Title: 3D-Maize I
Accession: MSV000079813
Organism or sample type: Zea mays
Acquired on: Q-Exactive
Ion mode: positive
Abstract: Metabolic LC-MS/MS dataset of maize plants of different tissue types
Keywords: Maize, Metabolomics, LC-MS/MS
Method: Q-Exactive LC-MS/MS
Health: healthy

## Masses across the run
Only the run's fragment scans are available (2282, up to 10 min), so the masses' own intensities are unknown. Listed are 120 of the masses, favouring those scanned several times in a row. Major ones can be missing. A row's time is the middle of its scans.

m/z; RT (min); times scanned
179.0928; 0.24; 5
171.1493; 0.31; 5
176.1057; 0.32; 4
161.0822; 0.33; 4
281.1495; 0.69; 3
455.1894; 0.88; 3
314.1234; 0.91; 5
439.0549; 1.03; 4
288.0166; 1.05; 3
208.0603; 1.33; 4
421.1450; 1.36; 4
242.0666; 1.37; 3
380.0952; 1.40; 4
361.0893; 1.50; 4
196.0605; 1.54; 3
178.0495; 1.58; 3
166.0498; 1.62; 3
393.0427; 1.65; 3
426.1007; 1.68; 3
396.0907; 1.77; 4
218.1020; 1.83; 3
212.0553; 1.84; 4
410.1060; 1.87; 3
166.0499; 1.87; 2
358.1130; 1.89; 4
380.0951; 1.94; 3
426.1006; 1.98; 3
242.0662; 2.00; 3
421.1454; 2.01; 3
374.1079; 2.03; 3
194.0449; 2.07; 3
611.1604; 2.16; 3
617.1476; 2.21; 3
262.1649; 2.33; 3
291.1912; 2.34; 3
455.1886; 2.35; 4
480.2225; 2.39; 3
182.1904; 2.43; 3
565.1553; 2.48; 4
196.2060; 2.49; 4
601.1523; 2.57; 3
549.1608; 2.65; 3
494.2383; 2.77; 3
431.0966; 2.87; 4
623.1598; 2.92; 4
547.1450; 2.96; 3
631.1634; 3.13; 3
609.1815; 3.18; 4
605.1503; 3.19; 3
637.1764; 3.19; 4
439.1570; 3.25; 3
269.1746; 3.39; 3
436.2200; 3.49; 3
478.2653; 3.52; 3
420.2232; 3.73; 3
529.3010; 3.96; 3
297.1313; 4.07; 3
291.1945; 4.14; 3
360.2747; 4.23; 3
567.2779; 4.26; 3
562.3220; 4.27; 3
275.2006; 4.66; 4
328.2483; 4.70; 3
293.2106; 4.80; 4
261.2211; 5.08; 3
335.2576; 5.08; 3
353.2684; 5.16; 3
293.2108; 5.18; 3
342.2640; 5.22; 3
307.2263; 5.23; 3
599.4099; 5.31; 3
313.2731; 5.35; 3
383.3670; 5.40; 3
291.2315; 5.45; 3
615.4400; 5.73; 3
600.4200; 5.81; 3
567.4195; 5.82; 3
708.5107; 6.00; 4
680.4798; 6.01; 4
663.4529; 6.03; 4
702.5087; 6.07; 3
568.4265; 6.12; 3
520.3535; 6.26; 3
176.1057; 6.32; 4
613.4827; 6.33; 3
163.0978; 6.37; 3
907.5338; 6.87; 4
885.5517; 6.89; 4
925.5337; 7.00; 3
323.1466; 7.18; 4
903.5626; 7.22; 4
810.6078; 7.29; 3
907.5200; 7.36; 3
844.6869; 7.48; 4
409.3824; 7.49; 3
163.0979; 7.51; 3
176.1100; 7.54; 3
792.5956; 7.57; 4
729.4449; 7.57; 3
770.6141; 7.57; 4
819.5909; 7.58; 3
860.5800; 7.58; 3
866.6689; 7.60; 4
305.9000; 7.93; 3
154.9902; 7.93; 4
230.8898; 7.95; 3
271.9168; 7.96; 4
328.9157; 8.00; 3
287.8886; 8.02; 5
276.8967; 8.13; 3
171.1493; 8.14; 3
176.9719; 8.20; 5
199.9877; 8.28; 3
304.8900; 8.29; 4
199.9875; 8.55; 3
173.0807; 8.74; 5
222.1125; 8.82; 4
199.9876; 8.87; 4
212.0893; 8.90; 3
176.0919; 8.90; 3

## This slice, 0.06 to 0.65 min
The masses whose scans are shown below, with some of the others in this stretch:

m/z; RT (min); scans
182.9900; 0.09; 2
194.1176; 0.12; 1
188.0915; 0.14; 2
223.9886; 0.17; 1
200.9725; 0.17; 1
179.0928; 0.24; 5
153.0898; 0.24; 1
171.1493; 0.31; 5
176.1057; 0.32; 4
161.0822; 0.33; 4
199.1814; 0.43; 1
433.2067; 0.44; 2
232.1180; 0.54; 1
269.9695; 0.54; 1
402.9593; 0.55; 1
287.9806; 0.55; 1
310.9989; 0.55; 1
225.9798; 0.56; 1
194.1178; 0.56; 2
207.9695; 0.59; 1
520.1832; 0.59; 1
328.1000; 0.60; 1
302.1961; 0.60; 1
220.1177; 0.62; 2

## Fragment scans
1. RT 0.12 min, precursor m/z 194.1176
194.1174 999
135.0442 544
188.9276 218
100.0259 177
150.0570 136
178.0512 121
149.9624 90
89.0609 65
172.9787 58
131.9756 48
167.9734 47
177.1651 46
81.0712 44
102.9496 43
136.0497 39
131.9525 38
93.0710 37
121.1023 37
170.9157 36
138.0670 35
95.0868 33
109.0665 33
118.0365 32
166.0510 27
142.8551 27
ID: Tentative composition C11H16NO2+.

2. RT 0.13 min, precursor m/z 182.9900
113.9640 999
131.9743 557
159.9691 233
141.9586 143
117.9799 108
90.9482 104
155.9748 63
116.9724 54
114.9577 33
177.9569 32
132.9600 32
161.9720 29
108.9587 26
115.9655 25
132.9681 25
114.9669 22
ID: Reads as inorganic or metal-containing ion.

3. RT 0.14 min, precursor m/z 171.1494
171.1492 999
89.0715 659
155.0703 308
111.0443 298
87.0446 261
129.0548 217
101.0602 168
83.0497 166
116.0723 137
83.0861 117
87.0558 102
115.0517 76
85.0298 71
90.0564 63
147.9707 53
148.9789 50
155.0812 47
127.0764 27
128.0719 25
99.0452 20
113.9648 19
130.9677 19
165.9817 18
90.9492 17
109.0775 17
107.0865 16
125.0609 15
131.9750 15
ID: Tentative composition C9H19N2O+.

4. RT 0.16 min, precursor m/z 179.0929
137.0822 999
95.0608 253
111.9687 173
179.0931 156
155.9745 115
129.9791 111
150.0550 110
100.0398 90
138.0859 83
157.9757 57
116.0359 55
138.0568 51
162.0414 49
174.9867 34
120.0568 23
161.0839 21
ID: Tentative composition C8H11N4O+.
Assigned peaks:
95.0608: C5H7N2+
137.0822: C6H9N4+
179.0931: C8H11N4O+ (precursor)

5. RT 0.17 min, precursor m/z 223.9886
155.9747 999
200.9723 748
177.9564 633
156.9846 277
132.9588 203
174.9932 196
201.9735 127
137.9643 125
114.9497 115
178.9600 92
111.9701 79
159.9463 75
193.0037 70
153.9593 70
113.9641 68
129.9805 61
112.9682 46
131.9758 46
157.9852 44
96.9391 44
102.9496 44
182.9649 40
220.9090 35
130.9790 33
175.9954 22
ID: Reads as inorganic or metal-containing ion.

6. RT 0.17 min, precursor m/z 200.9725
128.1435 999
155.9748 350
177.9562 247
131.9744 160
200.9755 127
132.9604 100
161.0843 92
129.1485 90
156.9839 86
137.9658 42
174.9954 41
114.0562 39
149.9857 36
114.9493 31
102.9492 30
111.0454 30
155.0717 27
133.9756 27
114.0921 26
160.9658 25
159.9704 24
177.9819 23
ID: Reads as inorganic or metal-containing ion.

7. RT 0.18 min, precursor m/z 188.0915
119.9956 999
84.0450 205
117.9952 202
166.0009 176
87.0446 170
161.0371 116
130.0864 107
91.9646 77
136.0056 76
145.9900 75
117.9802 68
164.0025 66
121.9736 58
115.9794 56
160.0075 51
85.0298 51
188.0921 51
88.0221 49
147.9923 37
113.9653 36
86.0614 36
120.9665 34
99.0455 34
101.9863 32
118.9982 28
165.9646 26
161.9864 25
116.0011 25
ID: Ion formula C8H14NO4+; adduct and structure open. A better scan would help confirm this. Some main peaks are unassigned, so the spectrum may be mixed.

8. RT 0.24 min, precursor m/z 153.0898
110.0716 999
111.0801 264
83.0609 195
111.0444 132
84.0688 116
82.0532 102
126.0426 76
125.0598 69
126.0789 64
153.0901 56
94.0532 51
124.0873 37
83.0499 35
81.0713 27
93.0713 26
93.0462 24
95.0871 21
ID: Ion C9H13O2+, likely [M+H]+ of C9H12O2; structure open.

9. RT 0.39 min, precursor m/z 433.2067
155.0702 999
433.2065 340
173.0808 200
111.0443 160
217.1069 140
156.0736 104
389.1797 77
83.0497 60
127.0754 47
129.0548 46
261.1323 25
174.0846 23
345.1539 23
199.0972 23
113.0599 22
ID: Tentatively 1,4,7,14,17,20-hexaoxacyclohexacosane-8,13,21,26-tetrone, O=C1CCCCC(=O)OCCOCCOC(=O)CCCCC(=O)OCCOCCO1 (C20H32O10, [M+H]+). Class: Carboxylic acids and derivatives.
Assigned peaks:
83.0497: C5H7O+
111.0443: C6H7O2+
127.0754: C7H11O2+
129.0548: C6H9O3+
155.0702: C8H11O3+
173.0808: C8H13O4+
217.1069: C10H17O5+
389.1797: C18H29O9+
433.2065: C20H33O10+ (precursor)
Structure candidates for C20H32O10 [M+H]+, most likely first:
1,4,7,14,17,20-hexaoxacyclohexacosane-8,13,21,26-tetrone, O=C1CCCCC(=O)OCCOCCOC(=O)CCCCC(=O)OCCOCCO1 67%
none of these 33%

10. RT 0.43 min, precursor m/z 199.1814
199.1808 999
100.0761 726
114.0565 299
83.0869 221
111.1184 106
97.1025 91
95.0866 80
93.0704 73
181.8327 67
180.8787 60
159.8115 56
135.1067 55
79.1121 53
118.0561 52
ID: Tentative composition C11H23N2O+.
Assigned peaks:
93.0704: C7H9+
95.0866: C7H11+
100.0761: C5H10NO+
199.1808: C11H23N2O+ (precursor)

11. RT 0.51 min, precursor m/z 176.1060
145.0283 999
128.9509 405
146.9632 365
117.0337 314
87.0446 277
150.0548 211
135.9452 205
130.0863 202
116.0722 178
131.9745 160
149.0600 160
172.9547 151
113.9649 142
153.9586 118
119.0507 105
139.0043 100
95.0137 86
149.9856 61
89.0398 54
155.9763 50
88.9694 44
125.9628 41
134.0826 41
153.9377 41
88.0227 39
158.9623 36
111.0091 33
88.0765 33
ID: Precursor loses C3H9N to 117.0337.

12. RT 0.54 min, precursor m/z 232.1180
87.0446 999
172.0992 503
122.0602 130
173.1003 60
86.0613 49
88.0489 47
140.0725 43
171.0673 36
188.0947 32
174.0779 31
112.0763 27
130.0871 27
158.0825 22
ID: Tentative composition C10H18NO5+. A better scan would help confirm this.
Assigned peaks:
87.0446: C4H7O2+
122.0602: C7H8NO+
Structure candidates for C10H17NO5 [M+H]+, most likely first:
2-[acetyl(2-acetyloxyethyl)amino]ethyl acetate, CC(=O)OCCN(CCOC(C)=O)C(C)=O 14%
none of these 86%

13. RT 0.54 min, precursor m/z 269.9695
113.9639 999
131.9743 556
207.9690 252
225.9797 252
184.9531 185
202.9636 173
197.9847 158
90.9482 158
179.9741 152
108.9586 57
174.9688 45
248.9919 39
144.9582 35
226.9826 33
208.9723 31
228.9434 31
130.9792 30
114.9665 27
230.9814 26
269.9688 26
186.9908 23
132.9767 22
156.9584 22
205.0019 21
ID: Reads as inorganic or metal-containing ion.

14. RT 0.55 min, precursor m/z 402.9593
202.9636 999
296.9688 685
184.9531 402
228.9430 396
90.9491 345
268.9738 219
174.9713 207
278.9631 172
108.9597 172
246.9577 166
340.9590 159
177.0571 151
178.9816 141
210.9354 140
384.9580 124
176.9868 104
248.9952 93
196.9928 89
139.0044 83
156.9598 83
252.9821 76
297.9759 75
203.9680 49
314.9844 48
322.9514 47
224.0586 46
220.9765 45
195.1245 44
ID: Reads as inorganic or metal-containing ion.

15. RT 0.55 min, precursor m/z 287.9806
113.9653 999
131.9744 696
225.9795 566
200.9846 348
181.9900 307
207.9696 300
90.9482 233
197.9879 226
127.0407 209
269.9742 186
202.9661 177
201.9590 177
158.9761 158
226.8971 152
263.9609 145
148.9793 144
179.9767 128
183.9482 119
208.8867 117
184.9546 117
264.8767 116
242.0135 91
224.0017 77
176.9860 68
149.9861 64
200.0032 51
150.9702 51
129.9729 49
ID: Reads as inorganic or metal-containing ion.

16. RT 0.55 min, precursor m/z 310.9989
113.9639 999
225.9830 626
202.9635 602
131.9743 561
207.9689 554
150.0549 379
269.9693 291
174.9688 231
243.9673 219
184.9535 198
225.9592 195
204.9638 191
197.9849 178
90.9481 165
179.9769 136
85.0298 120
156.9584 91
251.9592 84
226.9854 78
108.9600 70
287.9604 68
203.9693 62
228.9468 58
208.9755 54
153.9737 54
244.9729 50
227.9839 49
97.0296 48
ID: Reads as inorganic or metal-containing ion.

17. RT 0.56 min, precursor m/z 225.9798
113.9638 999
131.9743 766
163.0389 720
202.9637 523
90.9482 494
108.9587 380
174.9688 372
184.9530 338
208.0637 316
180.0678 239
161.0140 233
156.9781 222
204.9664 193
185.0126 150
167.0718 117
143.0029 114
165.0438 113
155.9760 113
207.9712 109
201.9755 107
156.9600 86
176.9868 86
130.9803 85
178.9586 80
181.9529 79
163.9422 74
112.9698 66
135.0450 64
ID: Reads as inorganic or metal-containing ion.

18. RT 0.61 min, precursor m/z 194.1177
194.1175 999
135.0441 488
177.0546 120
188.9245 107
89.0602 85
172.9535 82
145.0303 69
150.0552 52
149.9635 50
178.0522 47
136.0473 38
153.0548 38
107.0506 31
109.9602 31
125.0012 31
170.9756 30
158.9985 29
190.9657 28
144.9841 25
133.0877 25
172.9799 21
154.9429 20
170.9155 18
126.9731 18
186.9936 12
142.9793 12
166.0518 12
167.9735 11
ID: Ion C11H16NO2+, likely [M+H]+ of C11H15NO2; structure open.
Assigned peaks:
135.0441: C8H7O2+
150.0552: C8H8NO2+
194.1175: C11H16NO2+ (precursor)

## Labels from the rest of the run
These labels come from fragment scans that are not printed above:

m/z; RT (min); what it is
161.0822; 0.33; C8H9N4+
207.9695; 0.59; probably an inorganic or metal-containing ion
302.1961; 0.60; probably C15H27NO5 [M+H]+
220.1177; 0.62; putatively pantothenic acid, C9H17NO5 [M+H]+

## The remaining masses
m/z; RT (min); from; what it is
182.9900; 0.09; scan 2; probably an inorganic or metal-containing ion
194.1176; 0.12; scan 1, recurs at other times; tentatively C11H16NO2+ (perhaps background, or a peak's tail)
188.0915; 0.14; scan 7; probably C8H14NO4+ (the spectrum may be mixed)
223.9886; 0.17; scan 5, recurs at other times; probably an inorganic or metal-containing ion (perhaps background, or a peak's tail)
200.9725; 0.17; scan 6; probably an inorganic or metal-containing ion
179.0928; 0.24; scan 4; tentatively C8H11N4O+
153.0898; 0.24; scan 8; probably C9H12O2 [M+H]+
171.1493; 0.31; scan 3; tentatively C9H19N2O+
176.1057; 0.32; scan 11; unassigned
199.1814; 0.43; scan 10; tentatively C11H23N2O+
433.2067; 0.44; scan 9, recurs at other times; tentatively 1,4,7,14,17,20-hexaoxacyclohexacosane-8,13,21,26-tetrone, C20H32O10 [M+H]+, usually a lab contaminant (perhaps background, or a peak's tail)
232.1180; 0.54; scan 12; tentatively C10H18NO5+
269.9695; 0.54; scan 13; probably an inorganic or metal-containing ion
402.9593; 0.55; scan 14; probably an inorganic or metal-containing ion
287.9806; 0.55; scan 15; probably an inorganic or metal-containing ion
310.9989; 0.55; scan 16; probably an inorganic or metal-containing ion
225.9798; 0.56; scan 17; probably an inorganic or metal-containing ion
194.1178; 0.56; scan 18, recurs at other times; probably C11H15NO2 [M+H]+ (perhaps background, or a peak's tail)
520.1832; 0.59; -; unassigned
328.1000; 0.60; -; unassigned